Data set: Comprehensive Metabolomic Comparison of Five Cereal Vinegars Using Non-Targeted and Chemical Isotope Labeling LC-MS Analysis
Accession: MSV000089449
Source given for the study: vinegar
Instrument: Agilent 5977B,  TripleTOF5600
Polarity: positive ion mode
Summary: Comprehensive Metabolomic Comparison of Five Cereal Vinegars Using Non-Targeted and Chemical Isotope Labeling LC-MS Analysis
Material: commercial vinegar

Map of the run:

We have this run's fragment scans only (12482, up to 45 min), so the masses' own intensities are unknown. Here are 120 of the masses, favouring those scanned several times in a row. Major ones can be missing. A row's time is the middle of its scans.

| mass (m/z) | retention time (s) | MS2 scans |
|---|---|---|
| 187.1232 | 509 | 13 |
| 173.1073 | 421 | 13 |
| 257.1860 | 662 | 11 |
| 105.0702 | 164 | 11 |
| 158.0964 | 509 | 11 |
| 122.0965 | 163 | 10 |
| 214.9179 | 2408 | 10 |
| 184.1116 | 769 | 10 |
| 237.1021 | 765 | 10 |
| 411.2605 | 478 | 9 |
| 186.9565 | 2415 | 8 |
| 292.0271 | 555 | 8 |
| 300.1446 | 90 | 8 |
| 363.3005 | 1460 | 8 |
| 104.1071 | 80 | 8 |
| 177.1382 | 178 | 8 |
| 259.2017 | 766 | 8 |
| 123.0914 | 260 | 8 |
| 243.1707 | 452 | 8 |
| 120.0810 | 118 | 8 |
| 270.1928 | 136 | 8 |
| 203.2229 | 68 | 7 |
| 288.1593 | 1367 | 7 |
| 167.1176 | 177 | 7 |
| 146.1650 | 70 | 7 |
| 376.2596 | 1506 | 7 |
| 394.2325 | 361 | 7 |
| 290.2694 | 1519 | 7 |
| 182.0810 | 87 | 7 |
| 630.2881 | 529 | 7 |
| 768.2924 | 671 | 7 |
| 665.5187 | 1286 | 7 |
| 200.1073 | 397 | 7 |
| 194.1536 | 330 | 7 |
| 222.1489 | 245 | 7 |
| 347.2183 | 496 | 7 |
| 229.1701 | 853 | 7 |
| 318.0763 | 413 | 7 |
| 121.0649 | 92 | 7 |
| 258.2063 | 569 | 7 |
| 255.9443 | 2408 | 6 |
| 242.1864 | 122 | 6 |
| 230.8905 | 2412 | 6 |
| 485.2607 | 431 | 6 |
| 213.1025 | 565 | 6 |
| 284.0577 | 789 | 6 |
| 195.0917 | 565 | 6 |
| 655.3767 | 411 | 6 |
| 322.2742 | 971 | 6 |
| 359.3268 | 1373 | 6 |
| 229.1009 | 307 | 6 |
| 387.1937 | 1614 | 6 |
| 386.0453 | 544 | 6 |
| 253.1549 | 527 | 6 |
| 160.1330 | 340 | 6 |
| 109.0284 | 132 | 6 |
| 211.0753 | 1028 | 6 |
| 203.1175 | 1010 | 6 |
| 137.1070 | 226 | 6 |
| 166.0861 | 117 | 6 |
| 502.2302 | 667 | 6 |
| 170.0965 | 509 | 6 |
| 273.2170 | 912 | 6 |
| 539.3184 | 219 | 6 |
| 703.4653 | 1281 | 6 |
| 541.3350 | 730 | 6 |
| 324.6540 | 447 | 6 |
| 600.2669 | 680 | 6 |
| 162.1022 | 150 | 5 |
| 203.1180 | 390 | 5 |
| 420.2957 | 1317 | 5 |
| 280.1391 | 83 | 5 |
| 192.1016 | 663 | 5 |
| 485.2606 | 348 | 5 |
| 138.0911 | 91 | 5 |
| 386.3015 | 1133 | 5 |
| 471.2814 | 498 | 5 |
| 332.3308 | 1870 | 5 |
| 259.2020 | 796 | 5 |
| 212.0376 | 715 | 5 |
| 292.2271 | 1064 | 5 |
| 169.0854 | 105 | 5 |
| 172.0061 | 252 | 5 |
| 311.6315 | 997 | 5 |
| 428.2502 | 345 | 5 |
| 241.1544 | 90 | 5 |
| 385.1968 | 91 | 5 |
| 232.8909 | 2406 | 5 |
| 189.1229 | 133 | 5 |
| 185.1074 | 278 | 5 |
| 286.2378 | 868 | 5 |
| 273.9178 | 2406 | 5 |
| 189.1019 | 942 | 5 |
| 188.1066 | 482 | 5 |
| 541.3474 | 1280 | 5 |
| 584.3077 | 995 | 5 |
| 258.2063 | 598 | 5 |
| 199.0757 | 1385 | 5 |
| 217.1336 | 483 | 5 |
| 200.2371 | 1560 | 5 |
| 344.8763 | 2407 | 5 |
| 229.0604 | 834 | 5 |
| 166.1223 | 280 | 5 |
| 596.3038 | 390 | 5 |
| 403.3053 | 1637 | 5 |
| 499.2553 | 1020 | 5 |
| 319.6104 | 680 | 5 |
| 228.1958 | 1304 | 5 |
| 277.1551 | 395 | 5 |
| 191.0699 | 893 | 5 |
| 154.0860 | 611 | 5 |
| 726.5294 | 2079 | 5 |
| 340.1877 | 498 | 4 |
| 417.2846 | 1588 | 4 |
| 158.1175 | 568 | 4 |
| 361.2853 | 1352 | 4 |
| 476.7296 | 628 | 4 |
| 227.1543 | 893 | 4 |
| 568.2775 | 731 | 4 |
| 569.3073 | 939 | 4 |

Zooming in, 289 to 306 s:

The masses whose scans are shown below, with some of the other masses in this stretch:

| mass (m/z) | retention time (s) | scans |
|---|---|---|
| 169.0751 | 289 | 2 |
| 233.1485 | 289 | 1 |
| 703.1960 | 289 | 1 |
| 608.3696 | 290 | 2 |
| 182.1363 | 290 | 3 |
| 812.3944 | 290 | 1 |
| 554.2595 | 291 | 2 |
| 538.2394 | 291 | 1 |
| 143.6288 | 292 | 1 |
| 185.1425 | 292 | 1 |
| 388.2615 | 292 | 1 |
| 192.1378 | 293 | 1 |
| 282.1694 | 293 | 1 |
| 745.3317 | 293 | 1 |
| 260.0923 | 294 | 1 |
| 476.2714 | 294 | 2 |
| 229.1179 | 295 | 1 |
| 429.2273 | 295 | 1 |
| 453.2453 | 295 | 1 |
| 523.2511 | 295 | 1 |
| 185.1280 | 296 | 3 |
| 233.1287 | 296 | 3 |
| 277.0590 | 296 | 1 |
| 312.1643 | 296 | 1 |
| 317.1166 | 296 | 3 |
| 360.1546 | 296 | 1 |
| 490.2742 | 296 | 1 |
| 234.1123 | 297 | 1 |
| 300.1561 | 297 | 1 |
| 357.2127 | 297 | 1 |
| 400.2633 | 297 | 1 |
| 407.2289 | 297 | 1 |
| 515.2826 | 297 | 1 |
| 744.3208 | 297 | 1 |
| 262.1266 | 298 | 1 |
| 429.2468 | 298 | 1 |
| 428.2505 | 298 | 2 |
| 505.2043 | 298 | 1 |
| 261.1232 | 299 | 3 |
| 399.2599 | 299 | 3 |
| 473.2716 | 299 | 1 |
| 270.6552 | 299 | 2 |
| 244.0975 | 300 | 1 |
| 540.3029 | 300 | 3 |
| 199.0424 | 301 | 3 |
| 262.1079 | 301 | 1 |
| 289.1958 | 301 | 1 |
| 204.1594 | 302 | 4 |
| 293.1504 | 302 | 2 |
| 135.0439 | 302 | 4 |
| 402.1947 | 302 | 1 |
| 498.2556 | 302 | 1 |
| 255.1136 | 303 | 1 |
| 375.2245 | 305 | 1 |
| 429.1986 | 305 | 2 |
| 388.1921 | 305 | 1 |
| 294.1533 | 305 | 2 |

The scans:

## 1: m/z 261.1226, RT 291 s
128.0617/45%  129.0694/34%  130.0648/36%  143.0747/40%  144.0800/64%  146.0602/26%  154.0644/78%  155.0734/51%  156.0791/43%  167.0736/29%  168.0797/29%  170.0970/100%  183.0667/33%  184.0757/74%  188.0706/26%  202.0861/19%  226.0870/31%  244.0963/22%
Losses from the precursor: NH3 to 244.0963, H2O + NH3 to 226.0870. Low-mass fragments fit 170.0970 C12H12N+.

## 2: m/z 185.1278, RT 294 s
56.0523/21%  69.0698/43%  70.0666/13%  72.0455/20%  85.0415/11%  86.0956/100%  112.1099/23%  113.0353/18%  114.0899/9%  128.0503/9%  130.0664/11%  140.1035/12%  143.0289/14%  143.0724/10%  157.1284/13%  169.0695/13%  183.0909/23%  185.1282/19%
Ion C9H17N2O2+, likely [M+H]+ of C9H16N2O2; structure open. Likely class: Carboxylic acids and derivatives.
Assigned peaks: 69.0698 C5H9+ loss of C4H8N2O2; 72.0455 C3H6NO+ loss of C6H11NO; 86.0956 C5H12N+ loss of C4H5NO2; 113.0353 C4H5N2O2+ loss of C5H12; 185.1282 precursor

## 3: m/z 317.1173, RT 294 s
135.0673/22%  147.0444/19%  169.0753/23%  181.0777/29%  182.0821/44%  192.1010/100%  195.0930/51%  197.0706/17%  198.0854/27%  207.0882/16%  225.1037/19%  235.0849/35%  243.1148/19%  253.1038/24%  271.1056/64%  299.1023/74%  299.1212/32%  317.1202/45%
Losses from the precursor: CH2O2 + H2O to 253.1038.

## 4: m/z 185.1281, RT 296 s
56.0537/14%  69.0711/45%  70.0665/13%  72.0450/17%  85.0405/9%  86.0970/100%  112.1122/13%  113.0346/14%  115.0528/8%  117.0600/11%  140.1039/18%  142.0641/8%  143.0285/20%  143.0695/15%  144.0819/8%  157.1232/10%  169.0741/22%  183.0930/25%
Ion C9H17N2O2+, likely [M+H]+ of C9H16N2O2; structure open. Likely class: Carboxylic acids and derivatives.
Assigned peaks: 69.0711 C5H9+ loss of C4H8N2O2; 72.0450 C3H6NO+ loss of C6H11NO; 85.0405 C3H5N2O+ loss of C6H12O; 86.0970 C5H12N+ loss of C4H5NO2; 112.1122 C7H14N+ loss of C2H3NO2; 113.0346 C4H5N2O2+ loss of C5H12

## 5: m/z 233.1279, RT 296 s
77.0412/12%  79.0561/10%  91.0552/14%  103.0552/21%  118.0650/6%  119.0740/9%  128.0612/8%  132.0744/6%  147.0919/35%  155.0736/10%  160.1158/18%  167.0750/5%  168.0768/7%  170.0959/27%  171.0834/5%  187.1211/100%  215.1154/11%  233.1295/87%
Best ion formula, uncertain: C13H17N2O2+. This spectrum alone may not be enough to confirm it.

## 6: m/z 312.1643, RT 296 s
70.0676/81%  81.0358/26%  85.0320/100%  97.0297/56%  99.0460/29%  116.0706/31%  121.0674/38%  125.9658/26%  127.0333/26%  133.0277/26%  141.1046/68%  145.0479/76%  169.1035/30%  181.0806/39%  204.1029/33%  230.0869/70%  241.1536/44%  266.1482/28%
Low-mass fragments fit 116.0706 C5H10NO2+, 97.0297 C5H5O2+.

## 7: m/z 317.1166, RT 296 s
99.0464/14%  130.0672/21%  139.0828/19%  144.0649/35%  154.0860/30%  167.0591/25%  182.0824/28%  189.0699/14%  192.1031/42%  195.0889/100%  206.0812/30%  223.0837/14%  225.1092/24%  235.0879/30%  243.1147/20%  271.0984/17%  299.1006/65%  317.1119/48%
No annotation.

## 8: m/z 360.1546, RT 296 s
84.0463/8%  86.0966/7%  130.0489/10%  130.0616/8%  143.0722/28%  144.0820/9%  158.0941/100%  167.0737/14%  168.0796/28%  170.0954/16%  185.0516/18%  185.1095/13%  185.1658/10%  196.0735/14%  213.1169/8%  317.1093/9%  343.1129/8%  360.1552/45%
Ion C18H22N3O5+, likely [M+H]+ of C18H21N3O5; structure open. Likely class: Carboxylic acids and derivatives.
Assigned peaks: 86.0966 C5H12N+; 130.0616 C4H8N3O2+; 144.0820 C10H10N+; 167.0737 C12H9N+•; 168.0796 C9H12O3+•; 360.1552 precursor
Possible structures for C18H21N3O5 [M+H]+ (probability): CC1NC(C(=O)NC(CCC(=O)O)C(=O)O)Cc2c1[nH]c1ccccc21 (in silico): 0.10; none of these: 0.90

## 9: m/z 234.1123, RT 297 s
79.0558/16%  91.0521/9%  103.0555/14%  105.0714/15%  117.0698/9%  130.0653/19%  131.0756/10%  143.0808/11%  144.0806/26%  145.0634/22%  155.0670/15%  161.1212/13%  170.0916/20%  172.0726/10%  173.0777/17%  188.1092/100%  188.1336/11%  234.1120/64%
Low-mass fragments fit 144.0806 C10H10N+, 130.0653 C9H8N+, 117.0698 C9H9+, 103.0555 C8H7+.

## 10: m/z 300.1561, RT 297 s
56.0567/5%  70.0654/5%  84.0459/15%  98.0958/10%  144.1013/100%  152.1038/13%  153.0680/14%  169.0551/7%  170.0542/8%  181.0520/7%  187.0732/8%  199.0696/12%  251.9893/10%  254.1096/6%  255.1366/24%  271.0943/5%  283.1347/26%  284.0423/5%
Best ion formula, uncertain: C13H22N3O5+. A better scan would help confirm this.
Assigned peaks: 70.0654 C4H8N+; 98.0958 C6H12N+; 144.1013 C7H14NO2+ loss of C6H8N2O3; 152.1038 C4H14N3O3+ loss of C9H8O2; 187.0732 C7H11N2O4+ loss of C6H11NO

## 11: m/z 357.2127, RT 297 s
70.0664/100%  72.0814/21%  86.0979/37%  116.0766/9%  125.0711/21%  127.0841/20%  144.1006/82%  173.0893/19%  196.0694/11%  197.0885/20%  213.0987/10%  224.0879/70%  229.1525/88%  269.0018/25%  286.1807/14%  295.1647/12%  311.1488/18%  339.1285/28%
Best ion formula, uncertain: C16H29N4O5+.

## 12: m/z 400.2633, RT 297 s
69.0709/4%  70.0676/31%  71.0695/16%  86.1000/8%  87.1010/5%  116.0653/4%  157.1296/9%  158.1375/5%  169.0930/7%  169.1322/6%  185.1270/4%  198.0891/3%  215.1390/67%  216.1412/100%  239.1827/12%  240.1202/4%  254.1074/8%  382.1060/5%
Best ion formula, uncertain: C19H35N4O5+. The selected precursor is its M+1 isotope peak.

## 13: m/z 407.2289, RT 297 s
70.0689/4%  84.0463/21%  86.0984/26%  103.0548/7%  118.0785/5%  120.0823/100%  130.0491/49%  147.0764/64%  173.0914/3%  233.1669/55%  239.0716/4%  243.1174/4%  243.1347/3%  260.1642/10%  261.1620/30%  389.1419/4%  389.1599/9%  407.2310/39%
Tentatively Phe-Leu-Gln, CC(C)CC(NC(=O)C(N)Cc1ccccc1)C(=O)NC(CCC(N)=O)C(=O)O or a related isomer (C20H30N4O5, [M+H]+). Likely class: Polypeptides.
Assigned peaks: 103.0548 C8H7+; 120.0823 C8H10N+; 147.0764 C5H11N2O3+; 233.1669 C14H21N2O+ loss of C6H10N2O4; 260.1642 C16H22NO2+ loss of C4H9N3O3; 261.1620 C15H21N2O2+ loss of C5H10N2O3; 407.2310 precursor
Possible structures for C20H30N4O5 [M+H]+ (probability): Phe-Leu-Gln, CC(C)CC(NC(=O)C(N)Cc1ccccc1)C(=O)NC(CCC(N)=O)C(=O)O: 0.41; Phe-Ile-Gln, CCC(C)C(NC(=O)C(N)Cc1ccccc1)C(=O)NC(CCC(N)=O)C(=O)O: 0.08; none of these: 0.51

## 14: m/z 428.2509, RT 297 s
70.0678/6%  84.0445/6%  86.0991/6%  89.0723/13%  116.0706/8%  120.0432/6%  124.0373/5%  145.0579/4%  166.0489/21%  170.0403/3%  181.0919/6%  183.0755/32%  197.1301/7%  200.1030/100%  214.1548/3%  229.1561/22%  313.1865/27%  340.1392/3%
Ion C19H34N5O6+, likely [M+H]+ of C19H33N5O6; structure open.
Assigned peaks: 84.0445 C4H6NO+; 89.0723 C3H9N2O+; 116.0706 C5H10NO2+; 197.1301 C10H17N2O2+; 200.1030 C8H14N3O3+; 229.1561 C11H21N2O3+ loss of C8H13N3O3; 313.1865 C14H25N4O4+ loss of C5H9NO2
Possible structures for C19H33N5O6 [M+H]+ (probability): CC(C)CC(NC(=O)C(CCC(N)=O)NC(=O)C(C)N)C(=O)N1CCCC1C(=O)O (in silico): 0.06; CCC(C)C(NC(=O)C(CCC(N)=O)NC(=O)C(C)N)C(=O)N1CCCC1C(=O)O (in silico): 0.06; none of these: 0.88

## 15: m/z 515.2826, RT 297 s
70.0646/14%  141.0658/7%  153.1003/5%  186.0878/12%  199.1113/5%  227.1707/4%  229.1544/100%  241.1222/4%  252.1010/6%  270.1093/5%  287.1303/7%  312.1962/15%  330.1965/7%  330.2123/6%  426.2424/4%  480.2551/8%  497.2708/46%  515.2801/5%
Low-mass fragments fit 141.0658 C6H9N2O2+, 70.0646 C4H8N+.

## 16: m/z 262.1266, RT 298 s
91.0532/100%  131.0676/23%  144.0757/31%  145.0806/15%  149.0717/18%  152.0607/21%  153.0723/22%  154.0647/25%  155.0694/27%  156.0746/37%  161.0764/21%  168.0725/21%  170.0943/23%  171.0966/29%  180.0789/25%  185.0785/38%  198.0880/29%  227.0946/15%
Best ion formula, uncertain: C14H17N2O3+. The selected precursor is its M+1 isotope peak.

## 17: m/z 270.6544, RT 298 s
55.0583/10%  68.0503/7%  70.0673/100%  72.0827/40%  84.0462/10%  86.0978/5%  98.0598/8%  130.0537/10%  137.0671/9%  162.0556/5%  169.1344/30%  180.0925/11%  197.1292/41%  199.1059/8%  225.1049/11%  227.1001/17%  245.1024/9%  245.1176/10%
Low-mass fragments fit 68.0503 C4H6N+.

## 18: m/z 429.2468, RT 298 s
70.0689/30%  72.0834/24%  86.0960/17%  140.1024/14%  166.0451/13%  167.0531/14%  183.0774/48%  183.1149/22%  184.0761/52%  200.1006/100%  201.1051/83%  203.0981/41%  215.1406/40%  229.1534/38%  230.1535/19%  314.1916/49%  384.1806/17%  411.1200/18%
Low-mass fragments fit 86.0960 C5H12N+.

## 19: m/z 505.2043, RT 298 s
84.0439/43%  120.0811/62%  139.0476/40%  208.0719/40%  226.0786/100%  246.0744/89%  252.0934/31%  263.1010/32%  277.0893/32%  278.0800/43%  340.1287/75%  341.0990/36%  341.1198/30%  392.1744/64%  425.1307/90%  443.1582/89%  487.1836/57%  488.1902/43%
Low-mass fragments fit 120.0811 C8H10N+.

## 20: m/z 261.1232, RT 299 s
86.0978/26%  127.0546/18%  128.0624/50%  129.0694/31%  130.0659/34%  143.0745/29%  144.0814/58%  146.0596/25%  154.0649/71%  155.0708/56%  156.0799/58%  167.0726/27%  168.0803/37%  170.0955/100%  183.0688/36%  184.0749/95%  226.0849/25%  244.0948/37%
Low-mass fragments fit 144.0814 C10H10N+, 130.0659 C9H8N+, 127.0546 C10H7+, 86.0978 C5H12N+.

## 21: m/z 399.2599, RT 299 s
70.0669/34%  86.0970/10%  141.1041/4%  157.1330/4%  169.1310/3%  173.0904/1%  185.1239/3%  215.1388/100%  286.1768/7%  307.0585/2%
Ion C19H35N4O5+, likely [M+H]+ of C19H34N4O5; structure open. Likely class: Polypeptides.
Assigned peaks: 86.0970 C5H12N+; 157.1330 C8H17N2O+; 215.1388 C10H19N2O3+ loss of C9H16N2O2; 286.1768 C13H24N3O4+ loss of C6H11NO
Possible structures for C19H34N4O5 [M+H]+ (probability): CCC(C)C(NC(=O)C(C)N)C(=O)N1CCCC1C(=O)NC(C(=O)O)C(C)C (in silico): 0.07; CC(C)CC(NC(=O)C(C)N)C(=O)N1CCCC1C(=O)NC(C(=O)O)C(C)C (in silico): 0.04; CC(C)CC(N)C(=O)NC(C)C(=O)N1CCCC1C(=O)NC(C(=O)O)C(C)C (in silico): 0.04; CCC(C)C(N)C(=O)NC(C)C(=O)N1CCCC1C(=O)NC(C(=O)O)C(C)C (in silico): 0.03; none of these: 0.82

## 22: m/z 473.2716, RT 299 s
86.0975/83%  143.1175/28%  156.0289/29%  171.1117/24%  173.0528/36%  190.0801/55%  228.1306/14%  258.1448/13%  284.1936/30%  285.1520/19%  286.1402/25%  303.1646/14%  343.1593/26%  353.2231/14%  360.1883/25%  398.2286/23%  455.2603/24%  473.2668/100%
Losses from the precursor: H2O to 455.2603. Low-mass fragments fit 86.0975 C5H12N+.

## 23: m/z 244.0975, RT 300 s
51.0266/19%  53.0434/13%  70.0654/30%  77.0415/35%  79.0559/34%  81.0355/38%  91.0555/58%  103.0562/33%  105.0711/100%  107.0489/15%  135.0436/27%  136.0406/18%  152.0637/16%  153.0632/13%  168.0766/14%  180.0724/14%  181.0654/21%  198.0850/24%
Best ion formula, uncertain: C14H14NO3+. This ion alone may not settle the call.

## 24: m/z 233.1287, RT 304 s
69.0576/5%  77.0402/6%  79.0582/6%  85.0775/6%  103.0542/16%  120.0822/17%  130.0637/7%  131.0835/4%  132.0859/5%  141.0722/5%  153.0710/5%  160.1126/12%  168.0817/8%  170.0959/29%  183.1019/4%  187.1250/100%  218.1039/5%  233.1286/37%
Composition C13H17N2O2+; not identified further. A better scan would help confirm this.

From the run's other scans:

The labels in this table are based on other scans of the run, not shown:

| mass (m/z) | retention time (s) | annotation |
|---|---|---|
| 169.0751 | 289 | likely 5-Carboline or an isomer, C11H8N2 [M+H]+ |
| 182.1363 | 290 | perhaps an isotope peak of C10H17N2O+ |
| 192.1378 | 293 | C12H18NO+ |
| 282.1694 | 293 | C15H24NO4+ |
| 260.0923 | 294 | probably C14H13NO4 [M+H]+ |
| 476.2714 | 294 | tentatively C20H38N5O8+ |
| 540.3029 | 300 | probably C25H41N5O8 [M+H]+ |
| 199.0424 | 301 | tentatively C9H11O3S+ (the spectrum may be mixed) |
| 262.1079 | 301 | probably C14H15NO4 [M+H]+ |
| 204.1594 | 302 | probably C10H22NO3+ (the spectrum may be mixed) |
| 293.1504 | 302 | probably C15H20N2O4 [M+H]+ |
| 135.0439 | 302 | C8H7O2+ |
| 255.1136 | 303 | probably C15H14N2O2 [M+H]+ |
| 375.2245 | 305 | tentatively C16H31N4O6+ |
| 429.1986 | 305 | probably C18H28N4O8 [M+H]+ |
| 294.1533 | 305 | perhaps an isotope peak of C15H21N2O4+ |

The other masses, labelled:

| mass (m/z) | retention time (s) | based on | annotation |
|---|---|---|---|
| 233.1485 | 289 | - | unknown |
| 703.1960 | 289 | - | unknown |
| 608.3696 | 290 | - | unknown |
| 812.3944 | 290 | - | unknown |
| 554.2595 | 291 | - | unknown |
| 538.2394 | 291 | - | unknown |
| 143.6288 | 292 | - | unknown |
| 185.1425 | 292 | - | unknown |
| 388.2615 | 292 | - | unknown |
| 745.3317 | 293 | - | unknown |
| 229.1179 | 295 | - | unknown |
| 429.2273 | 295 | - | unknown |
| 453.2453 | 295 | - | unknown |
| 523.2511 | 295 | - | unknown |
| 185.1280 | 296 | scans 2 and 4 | probably C9H16N2O2 [M+H]+ |
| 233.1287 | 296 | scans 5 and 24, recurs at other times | tentatively C13H17N2O2+ (perhaps background, or a peak's tail) |
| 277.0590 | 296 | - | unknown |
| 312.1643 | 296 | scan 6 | unknown |
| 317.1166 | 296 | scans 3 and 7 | unknown |
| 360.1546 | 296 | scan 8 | probably C18H21N3O5 [M+H]+ |
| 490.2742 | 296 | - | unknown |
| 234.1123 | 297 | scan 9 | unknown |
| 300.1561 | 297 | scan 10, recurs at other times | tentatively C13H22N3O5+ (perhaps background, or a peak's tail) |
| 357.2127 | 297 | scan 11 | tentatively C16H29N4O5+ |
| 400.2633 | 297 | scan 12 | perhaps an isotope peak of C19H35N4O5+ |
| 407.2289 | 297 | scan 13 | tentatively Phe-Leu-Gln or an isomer, C20H30N4O5 [M+H]+ |
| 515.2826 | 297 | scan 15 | unknown |
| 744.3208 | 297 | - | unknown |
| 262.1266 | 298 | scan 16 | perhaps an isotope peak of C14H17N2O3+ |
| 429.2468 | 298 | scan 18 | unknown |
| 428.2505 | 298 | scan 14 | probably C19H33N5O6 [M+H]+ |
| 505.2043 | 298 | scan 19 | unknown |
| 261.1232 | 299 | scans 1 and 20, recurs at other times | unknown (perhaps background, or a peak's tail) |
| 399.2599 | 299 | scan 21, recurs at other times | probably C19H34N4O5 [M+H]+ (perhaps background, or a peak's tail) |
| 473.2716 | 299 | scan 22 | unknown |
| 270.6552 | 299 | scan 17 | unknown |
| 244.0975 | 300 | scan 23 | tentatively C14H14NO3+ |
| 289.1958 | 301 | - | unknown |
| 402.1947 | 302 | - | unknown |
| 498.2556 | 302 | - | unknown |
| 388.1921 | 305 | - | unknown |